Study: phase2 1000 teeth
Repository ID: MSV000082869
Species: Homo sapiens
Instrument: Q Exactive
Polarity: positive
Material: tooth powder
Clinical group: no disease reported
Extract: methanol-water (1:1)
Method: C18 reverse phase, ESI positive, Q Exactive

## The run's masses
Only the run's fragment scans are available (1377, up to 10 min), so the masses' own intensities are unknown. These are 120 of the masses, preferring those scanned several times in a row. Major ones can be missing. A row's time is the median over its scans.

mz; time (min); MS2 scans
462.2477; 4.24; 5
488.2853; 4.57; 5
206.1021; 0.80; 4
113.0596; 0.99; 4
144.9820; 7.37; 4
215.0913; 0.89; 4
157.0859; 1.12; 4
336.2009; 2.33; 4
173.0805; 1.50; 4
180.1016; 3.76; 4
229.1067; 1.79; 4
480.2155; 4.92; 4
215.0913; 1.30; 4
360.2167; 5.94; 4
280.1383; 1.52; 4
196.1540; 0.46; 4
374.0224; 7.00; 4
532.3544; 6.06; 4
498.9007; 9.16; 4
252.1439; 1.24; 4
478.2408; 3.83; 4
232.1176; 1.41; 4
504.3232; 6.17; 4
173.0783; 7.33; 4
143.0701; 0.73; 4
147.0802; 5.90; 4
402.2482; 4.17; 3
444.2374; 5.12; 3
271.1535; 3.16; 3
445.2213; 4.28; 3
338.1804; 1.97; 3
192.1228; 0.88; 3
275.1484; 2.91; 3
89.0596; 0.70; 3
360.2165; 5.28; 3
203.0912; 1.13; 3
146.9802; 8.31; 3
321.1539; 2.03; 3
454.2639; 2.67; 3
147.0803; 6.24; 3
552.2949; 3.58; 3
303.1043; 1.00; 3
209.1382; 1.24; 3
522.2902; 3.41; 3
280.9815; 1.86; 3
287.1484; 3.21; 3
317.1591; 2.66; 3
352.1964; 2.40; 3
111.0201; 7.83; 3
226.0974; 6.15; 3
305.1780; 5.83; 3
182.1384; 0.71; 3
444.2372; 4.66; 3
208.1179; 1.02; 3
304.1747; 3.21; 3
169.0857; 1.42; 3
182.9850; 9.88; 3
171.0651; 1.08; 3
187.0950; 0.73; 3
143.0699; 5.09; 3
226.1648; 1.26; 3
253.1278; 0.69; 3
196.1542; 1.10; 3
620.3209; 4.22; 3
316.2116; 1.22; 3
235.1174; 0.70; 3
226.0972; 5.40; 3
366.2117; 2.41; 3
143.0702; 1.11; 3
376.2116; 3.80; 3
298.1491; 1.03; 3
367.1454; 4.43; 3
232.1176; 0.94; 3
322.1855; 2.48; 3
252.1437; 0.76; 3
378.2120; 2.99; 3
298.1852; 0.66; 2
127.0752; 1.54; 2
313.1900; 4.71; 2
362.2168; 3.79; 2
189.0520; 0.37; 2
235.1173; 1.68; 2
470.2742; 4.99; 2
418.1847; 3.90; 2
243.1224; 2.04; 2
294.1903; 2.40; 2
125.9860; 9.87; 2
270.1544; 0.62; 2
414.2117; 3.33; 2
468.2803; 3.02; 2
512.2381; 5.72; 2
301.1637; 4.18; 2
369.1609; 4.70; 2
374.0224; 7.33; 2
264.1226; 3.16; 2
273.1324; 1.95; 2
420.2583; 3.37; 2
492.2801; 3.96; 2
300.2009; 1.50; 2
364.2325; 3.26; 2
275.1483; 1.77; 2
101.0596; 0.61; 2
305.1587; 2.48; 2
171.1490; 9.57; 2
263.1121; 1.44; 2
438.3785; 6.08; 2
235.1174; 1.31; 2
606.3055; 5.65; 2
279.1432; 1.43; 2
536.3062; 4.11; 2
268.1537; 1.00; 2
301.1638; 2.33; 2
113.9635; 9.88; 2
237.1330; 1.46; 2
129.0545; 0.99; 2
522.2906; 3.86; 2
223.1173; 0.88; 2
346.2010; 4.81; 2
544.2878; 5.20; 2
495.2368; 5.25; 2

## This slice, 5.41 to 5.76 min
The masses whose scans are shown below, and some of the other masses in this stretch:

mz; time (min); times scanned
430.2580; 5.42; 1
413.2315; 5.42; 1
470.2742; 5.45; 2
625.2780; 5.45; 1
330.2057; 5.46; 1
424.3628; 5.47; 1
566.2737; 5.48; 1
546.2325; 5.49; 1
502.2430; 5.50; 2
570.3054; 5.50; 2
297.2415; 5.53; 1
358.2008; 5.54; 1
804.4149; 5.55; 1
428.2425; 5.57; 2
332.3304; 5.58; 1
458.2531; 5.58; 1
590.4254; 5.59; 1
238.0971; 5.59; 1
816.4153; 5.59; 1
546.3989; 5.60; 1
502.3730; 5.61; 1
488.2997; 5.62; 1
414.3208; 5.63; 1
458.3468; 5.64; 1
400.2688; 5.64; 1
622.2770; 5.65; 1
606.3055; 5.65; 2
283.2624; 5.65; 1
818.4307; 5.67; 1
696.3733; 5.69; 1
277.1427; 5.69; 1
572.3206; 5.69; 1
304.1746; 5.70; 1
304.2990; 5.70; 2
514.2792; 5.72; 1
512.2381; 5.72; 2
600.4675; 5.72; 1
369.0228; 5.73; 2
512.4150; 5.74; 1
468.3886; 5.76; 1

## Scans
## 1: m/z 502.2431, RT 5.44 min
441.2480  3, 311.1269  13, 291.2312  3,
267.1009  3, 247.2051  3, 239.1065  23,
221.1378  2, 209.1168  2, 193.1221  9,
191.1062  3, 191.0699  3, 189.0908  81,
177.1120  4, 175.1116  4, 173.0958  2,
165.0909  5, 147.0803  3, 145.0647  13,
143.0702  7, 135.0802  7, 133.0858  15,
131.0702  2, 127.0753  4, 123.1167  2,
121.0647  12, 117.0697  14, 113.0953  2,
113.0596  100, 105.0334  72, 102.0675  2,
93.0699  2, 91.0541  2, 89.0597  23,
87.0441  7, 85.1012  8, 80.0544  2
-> Tentative composition C27H36NO8+.
Peak formulas, by exact mass: m/z 85.1012 C6H13+ | m/z 87.0441 C4H7O2+ | m/z 105.0334 C7H5O+ | m/z 113.0596 C6H9O2+ | m/z 117.0697 C9H9+ | m/z 121.0647 C8H9O+ | m/z 127.0753 C7H11O2+ | m/z 135.0802 C9H11O+ | m/z 143.0702 C7H11O3+ | m/z 145.0647 C10H9O+ | m/z 165.0909 C10H13O2+ | m/z 189.0908 C12H13O2+ | m/z 193.1221 C12H17O2+ | m/z 239.1065 C16H15O2+ | m/z 311.1269 C19H19O4+ (loss of C8H17NO4)

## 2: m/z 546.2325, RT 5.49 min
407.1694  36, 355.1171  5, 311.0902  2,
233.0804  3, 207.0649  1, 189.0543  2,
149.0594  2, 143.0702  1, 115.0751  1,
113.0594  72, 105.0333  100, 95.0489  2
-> Tentative composition C28H36NO10+.
Peak formulas, by exact mass: m/z 105.0333 C7H5O+ | m/z 113.0594 C6H9O2+ | m/z 355.1171 C20H19O6+ (loss of C8H17NO4) | m/z 407.1694 C21H27O8+ (loss of C7H9NO2)

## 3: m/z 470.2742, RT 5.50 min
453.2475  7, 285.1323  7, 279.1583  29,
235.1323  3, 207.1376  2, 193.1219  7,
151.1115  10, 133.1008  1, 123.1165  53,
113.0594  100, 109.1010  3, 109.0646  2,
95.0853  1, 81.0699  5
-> C24H40NO8+; most likely C24H36O8 as [M+NH4]+. No structure assigned.
Peak formulas, by exact mass: m/z 81.0699 C6H9+ | m/z 113.0594 C6H9O2+ | m/z 123.1165 C9H15+ | m/z 151.1115 C10H15O+ | m/z 193.1219 C12H17O2+ | m/z 279.1583 C16H23O4+ (loss of C8H17NO4) | m/z 285.1323 C14H21O6+ (loss of C10H19NO2) | m/z 453.2475 C24H37O8+ (loss of NH3)

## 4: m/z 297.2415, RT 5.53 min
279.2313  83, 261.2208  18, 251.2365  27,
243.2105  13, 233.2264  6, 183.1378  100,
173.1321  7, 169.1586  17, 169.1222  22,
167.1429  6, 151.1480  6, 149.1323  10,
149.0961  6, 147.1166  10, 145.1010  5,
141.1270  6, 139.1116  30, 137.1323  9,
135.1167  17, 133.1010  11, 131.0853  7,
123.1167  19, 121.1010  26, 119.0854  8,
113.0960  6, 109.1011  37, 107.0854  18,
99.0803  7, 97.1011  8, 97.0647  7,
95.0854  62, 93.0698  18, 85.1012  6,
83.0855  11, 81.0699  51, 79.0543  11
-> The ion is C18H33O3+.
Peak formulas, by exact mass: m/z 79.0543 C6H7+ | m/z 81.0699 C6H9+ | m/z 83.0855 C6H11+ | m/z 85.1012 C6H13+ | m/z 93.0698 C7H9+ | m/z 95.0854 C7H11+ | m/z 97.0647 C6H9O+ | m/z 97.1011 C7H13+ | m/z 99.0803 C6H11O+ (loss of C12H22O2) | m/z 107.0854 C8H11+ (loss of C10H22O3) | m/z 109.1011 C8H13+ (loss of C10H20O3) | m/z 113.0960 C7H13O+ (loss of C11H20O2) | m/z 119.0854 C9H11+ | m/z 121.1010 C9H13+ (loss of C9H20O3) | m/z 123.1167 C9H15+ (loss of C9H18O3) | m/z 131.0853 C10H11+ | m/z 133.1010 C10H13+ | m/z 135.1167 C10H15+ (loss of C8H18O3) | m/z 137.1323 C10H17+ (loss of C8H16O3) | m/z 139.1116 C9H15O+ (loss of C9H18O2) | m/z 141.1270 C9H17O+ (loss of C9H16O2) | m/z 145.1010 C11H13+ | m/z 147.1166 C11H15+ | m/z 149.0961 C10H13O+ | m/z 149.1323 C11H17+ (loss of C7H16O3) | m/z 151.1480 C11H19+ (loss of C7H14O3) | m/z 167.1429 C11H19O+ (loss of C7H14O2) | m/z 169.1222 C10H17O2+ (loss of C8H16O) | m/z 169.1586 C11H21O+ (loss of C7H12O2) | m/z 183.1378 C11H19O2+ (loss of C7H14O) | m/z 233.2264 C17H29+ (loss of CH2O2 + H2O) | m/z 243.2105 C18H27+ (loss of 3 H2O) | m/z 251.2365 C17H31O+ (loss of CH2O2) | m/z 261.2208 C18H29O+ (loss of 2 H2O) | m/z 279.2313 C18H31O2+ (loss of H2O)

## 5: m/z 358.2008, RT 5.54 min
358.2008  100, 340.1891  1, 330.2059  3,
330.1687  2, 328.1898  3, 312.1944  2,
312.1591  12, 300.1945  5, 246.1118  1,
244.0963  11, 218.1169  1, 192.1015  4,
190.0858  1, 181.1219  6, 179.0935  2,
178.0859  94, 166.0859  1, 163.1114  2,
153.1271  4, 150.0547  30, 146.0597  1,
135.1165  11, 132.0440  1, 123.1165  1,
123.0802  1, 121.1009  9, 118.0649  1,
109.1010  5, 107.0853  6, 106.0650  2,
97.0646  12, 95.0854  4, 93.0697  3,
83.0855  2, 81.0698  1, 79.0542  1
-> The ion is C21H28NO4+.
Peak formulas, by exact mass: m/z 95.0854 C7H11+ | m/z 97.0646 C6H9O+ | m/z 107.0853 C8H11+ | m/z 109.1010 C8H13+ | m/z 121.1009 C9H13+ | m/z 135.1165 C10H15+ | m/z 150.0547 C8H8NO2+ | m/z 153.1271 C10H17O+ | m/z 178.0859 C10H12NO2+ (loss of C11H16O2) | m/z 181.1219 C11H17O2+ (loss of C10H11NO2) | m/z 244.0963 C14H14NO3+ (loss of C7H14O) | m/z 300.1945 C19H26NO2+ (loss of C2H2O2) | m/z 312.1591 C19H22NO3+ (loss of C2H6O) | m/z 358.2008 precursor

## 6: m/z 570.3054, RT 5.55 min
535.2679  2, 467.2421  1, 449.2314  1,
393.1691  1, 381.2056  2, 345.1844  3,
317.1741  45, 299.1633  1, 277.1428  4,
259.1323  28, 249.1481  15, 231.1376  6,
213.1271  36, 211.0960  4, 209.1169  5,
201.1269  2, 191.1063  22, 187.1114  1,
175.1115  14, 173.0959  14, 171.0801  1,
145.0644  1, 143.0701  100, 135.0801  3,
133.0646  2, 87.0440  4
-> C32H44NO8+; most likely C32H40O8 as [M+NH4]+. No structure assigned.
Peak formulas, by exact mass: m/z 87.0440 C4H7O2+ | m/z 143.0701 C7H11O3+ | m/z 173.0959 C12H13O+ | m/z 175.1115 C12H15O+ | m/z 191.1063 C12H15O2+ | m/z 209.1169 C12H17O3+ | m/z 213.1271 C15H17O+ | m/z 231.1376 C15H19O2+ | m/z 249.1481 C15H21O3+ | m/z 259.1323 C16H19O3+ | m/z 317.1741 C19H25O4+

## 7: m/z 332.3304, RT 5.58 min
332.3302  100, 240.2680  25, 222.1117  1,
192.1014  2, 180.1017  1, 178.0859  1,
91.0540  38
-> The ion is C23H42N+. Class: Benzene and substituted derivatives.
Peak formulas, by exact mass: m/z 91.0540 C7H7+ | m/z 240.2680 C16H34N+ (loss of C7H8) | m/z 332.3302 precursor

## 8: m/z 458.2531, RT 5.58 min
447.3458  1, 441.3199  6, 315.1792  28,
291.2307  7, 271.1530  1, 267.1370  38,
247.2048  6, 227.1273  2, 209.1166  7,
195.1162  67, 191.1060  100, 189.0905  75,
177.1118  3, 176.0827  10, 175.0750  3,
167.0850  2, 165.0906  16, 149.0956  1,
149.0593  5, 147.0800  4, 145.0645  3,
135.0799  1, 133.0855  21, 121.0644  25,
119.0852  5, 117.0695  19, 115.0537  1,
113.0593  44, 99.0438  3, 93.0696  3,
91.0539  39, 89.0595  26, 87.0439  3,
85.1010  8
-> Tentative composition C26H36NO6+.
Peak formulas, by exact mass: m/z 85.1010 C6H13+ | m/z 91.0539 C7H7+ | m/z 113.0593 C6H9O2+ | m/z 117.0695 C9H9+ | m/z 119.0852 C9H11+ | m/z 121.0644 C8H9O+ | m/z 149.0593 C9H9O2+ | m/z 165.0906 C10H13O2+ | m/z 189.0905 C12H13O2+ | m/z 191.1060 C12H15O2+ | m/z 195.1162 C15H15+ | m/z 209.1166 C12H17O3+ | m/z 247.2048 C17H27O+ | m/z 267.1370 C18H19O2+ (loss of C8H17NO4) | m/z 291.2307 C19H31O2+ (loss of C7H5NO4) | m/z 315.1792 C16H27O6+ (loss of C10H9N)

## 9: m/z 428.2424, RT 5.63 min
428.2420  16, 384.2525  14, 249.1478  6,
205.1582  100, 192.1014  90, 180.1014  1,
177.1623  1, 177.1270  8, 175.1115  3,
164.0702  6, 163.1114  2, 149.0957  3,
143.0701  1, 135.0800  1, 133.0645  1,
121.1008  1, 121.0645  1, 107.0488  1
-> The ion is C25H34NO5+.
Peak formulas, by exact mass: m/z 164.0702 C9H10NO2+ | m/z 177.1270 C12H17O+ | m/z 192.1014 C11H14NO2+ | m/z 205.1582 C14H21O+ | m/z 249.1478 C15H21O3+ (loss of C10H13NO2) | m/z 384.2525 C24H34NO3+ (loss of CO2) | m/z 428.2420 precursor

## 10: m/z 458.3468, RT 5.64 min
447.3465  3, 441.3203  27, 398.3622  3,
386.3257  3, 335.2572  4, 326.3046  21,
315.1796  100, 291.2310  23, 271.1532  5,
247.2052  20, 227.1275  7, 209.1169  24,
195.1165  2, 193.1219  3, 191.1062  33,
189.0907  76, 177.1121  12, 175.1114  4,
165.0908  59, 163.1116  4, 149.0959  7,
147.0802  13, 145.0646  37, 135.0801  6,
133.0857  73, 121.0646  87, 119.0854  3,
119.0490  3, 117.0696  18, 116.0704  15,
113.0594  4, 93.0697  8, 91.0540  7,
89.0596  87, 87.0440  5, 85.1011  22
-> The ion is C25H48NO6+.
Peak formulas, by exact mass: m/z 85.1011 C6H13+ | m/z 87.0440 C4H7O2+ | m/z 91.0540 C7H7+ | m/z 93.0697 C7H9+ | m/z 117.0696 C9H9+ | m/z 121.0646 C8H9O+ | m/z 135.0801 C9H11O+ | m/z 145.0646 C10H9O+ | m/z 147.0802 C10H11O+ | m/z 149.0959 C10H13O+ | m/z 163.1116 C11H15O+ | m/z 165.0908 C10H13O2+ | m/z 175.1114 C12H15O+ | m/z 189.0907 C12H13O2+ | m/z 191.1062 C12H15O2+ | m/z 209.1169 C12H17O3+ | m/z 227.1275 C12H19O4+ | m/z 247.2052 C17H27O+ | m/z 271.1532 C14H23O5+ (loss of C11H25NO) | m/z 315.1796 C16H27O6+ (loss of C9H21N) | m/z 326.3046 C20H40NO2+ (loss of C5H8O4) | m/z 441.3203 C25H45O6+ (loss of NH3)

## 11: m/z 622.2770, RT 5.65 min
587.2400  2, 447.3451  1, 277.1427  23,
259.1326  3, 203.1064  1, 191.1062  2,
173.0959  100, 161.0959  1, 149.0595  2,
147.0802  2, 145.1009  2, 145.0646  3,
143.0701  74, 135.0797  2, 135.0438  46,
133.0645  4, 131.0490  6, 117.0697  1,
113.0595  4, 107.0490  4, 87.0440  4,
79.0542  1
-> Fragments with one fitting formula: 143.0701 C7H11O3+. Formula candidates: C31H45NO10P+, score 0.27. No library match.

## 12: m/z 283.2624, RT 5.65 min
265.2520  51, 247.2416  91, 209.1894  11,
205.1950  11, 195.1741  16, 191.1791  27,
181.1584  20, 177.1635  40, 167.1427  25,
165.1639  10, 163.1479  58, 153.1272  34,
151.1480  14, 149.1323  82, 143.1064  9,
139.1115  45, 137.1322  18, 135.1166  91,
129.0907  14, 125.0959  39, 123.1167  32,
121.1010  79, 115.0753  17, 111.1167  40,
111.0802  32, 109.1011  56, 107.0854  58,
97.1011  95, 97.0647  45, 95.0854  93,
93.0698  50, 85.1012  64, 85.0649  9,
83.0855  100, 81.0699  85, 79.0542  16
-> The ion is C18H35O2+.
Peak formulas, by exact mass: m/z 79.0542 C6H7+ | m/z 81.0699 C6H9+ | m/z 83.0855 C6H11+ | m/z 85.0649 C5H9O+ (loss of C13H26O) | m/z 85.1012 C6H13+ (loss of C12H22O2) | m/z 93.0698 C7H9+ | m/z 95.0854 C7H11+ (loss of C11H24O2) | m/z 97.0647 C6H9O+ (loss of C12H26O) | m/z 97.1011 C7H13+ (loss of C11H22O2) | m/z 107.0854 C8H11+ | m/z 109.1011 C8H13+ (loss of C10H22O2) | m/z 111.0802 C7H11O+ (loss of C11H24O) | m/z 111.1167 C8H15+ (loss of C10H20O2) | m/z 115.0753 C6H11O2+ (loss of C12H24) | m/z 121.1010 C9H13+ | m/z 123.1167 C9H15+ (loss of C9H20O2) | m/z 125.0959 C8H13O+ (loss of C10H22O) | m/z 129.0907 C7H13O2+ (loss of C11H22) | m/z 135.1166 C10H15+ | m/z 137.1322 C10H17+ (loss of C8H18O2) | m/z 139.1115 C9H15O+ (loss of C9H20O) | m/z 143.1064 C8H15O2+ (loss of C10H20) | m/z 149.1323 C11H17+ | m/z 151.1480 C11H19+ (loss of C7H16O2) | m/z 153.1272 C10H17O+ (loss of C8H18O) | m/z 165.1639 C12H21+ (loss of C6H14O2) | m/z 167.1427 C11H19O+ (loss of C7H16O) | m/z 181.1584 C12H21O+ (loss of C6H14O) | m/z 195.1741 C13H23O+ (loss of C5H12O) | m/z 205.1950 C15H25+ | m/z 209.1894 C14H25O+ (loss of C4H10O) | m/z 247.2416 C18H31+ (loss of 2 H2O) | m/z 265.2520 C18H33O+ (loss of H2O)

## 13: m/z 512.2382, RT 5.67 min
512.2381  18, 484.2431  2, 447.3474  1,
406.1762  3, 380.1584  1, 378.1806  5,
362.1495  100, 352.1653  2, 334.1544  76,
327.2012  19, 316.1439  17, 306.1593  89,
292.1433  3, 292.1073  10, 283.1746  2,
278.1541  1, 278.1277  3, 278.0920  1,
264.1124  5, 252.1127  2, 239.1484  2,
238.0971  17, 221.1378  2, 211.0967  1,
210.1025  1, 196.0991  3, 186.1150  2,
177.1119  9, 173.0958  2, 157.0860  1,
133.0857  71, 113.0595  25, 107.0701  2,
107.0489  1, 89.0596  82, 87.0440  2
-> Fragments with one fitting formula: 133.0857 C6H13O3+, 113.0595 C6H9O2+, 89.0596 C4H9O2+. Commonly read as 133.0857 (polyethylene glycol unit), 89.0596 (polyethylene glycol unit), though other structures fit. Formula candidates: C27H34N3O7+, score 0.44. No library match.

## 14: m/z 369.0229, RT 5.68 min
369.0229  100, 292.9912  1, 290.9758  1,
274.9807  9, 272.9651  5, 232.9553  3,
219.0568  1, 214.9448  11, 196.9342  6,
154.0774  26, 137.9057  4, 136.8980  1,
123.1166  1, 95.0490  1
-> Likely inorganic or metal-containing ion.

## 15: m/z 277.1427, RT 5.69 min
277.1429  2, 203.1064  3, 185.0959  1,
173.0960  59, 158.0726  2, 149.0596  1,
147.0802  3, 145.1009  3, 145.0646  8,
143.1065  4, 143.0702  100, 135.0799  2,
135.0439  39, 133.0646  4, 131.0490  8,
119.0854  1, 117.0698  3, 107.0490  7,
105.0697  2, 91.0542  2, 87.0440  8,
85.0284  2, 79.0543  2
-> Tentative composition C16H21O4+.
Peak formulas, by exact mass: m/z 87.0440 C4H7O2+ (loss of C12H14O2) | m/z 107.0490 C7H7O+ (loss of C9H14O3) | m/z 131.0490 C9H7O+ (loss of C7H14O3) | m/z 135.0439 C8H7O2+ (loss of C8H14O2) | m/z 143.0702 C7H11O3+ (loss of C9H10O) | m/z 145.0646 C10H9O+ (loss of C6H12O3) | m/z 173.0960 C12H13O+ (loss of C4H8O3) | m/z 277.1429 precursor

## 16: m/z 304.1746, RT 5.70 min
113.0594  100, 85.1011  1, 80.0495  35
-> The ion is C14H26NO6+.
Peak formulas, by exact mass: m/z 80.0495 C5H6N+ | m/z 113.0594 C6H9O2+ (loss of C8H17NO4)

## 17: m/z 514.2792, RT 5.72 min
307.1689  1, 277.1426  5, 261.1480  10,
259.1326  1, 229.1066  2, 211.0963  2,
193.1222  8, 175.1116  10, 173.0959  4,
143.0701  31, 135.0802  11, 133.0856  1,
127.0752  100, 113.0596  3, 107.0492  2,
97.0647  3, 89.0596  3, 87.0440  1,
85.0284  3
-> The ion is C29H40NO7+.
Peak formulas, by exact mass: m/z 127.0752 C7H11O2+ | m/z 135.0802 C9H11O+ | m/z 143.0701 C7H11O3+ | m/z 173.0959 C12H13O+ | m/z 175.1116 C12H15O+ | m/z 193.1222 C12H17O2+ | m/z 261.1480 C16H21O3+ | m/z 277.1426 C16H21O4+

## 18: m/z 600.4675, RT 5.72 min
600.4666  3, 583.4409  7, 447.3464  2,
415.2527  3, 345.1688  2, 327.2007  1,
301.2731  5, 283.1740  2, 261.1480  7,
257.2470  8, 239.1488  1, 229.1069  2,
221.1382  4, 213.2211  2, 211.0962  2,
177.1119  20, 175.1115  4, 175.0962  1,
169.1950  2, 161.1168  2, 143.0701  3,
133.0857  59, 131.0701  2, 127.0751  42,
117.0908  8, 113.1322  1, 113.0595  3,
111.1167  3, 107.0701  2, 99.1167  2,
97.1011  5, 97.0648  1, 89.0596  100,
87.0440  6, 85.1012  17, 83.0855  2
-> Tentative: Polidocanol (C30H62O10, [M+NH4]+), CCCCCCCCCCCCOCCOCCOCCOCCOCCOCCOCCOCCOCCO, or a close isomer. Chain, branch and double-bond positions are not determined.
Peak formulas, by exact mass: m/z 83.0855 C6H11+ | m/z 85.1012 C6H13+ | m/z 87.0440 C4H7O2+ | m/z 89.0596 C4H9O2+ | m/z 97.1011 C7H13+ | m/z 99.1167 C7H15+ | m/z 107.0701 C4H11O3+ | m/z 111.1167 C8H15+ | m/z 113.1322 C8H17+ | m/z 117.0908 C6H13O2+ | m/z 131.0701 C6H11O3+ | m/z 133.0857 C6H13O3+ | m/z 161.1168 C8H17O3+ | m/z 169.1950 C12H25+ | m/z 175.0962 C8H15O4+ | m/z 177.1119 C8H17O4+ | m/z 213.2211 C14H29O+ | m/z 221.1382 C10H21O5+ | m/z 239.1488 C10H23O6+ | m/z 257.2470 C16H33O2+ | m/z 283.1740 C12H27O7+ | m/z 301.2731 C18H37O3+ | m/z 327.2007 C14H31O8+ | m/z 415.2527 C18H39O10+ (loss of C12H27N) | m/z 583.4409 C30H63O10+ (loss of NH3) | m/z 600.4666 precursor

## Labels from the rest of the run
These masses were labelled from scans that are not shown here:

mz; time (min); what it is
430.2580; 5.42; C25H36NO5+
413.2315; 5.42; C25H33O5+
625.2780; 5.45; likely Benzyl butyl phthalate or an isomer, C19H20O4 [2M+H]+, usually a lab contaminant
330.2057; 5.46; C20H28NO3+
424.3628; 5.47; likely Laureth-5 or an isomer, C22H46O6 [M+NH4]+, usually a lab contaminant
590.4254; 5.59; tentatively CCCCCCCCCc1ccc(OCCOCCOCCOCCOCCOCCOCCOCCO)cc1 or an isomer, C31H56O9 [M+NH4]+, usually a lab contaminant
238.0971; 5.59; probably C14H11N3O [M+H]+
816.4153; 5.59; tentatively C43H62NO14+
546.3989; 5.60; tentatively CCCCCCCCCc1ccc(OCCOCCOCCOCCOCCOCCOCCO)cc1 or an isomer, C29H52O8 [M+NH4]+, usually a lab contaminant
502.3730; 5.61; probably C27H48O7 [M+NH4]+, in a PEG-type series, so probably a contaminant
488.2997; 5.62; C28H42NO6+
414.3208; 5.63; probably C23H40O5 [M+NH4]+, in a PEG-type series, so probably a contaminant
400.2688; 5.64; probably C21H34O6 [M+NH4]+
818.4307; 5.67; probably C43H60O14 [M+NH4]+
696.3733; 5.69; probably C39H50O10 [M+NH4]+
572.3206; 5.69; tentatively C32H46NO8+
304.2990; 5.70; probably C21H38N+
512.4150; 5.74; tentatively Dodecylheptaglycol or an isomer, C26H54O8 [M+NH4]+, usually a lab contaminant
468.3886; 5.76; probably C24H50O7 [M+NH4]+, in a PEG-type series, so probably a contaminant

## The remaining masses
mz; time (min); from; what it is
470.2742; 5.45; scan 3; probably C24H36O8 [M+NH4]+
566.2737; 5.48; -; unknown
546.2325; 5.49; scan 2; tentatively C28H36NO10+
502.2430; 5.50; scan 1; tentatively C27H36NO8+
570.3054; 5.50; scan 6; probably C32H40O8 [M+NH4]+
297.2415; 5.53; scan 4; C18H33O3+
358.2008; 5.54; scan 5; C21H28NO4+
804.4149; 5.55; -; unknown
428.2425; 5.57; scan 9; C25H34NO5+
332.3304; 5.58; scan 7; C23H42N+
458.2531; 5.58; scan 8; tentatively C26H36NO6+
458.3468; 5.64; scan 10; C25H48NO6+, in a PEG-type series, so probably a contaminant
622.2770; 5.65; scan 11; unknown
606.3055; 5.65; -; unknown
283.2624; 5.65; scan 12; C18H35O2+
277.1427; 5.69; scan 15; tentatively C16H21O4+
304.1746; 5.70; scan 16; C14H26NO6+
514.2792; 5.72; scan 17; C29H40NO7+
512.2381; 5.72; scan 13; unknown
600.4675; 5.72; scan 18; tentatively Polidocanol or an isomer, C30H62O10 [M+NH4]+, usually a lab contaminant
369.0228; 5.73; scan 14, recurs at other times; probably an inorganic or metal-containing ion (perhaps background, or a peak's tail)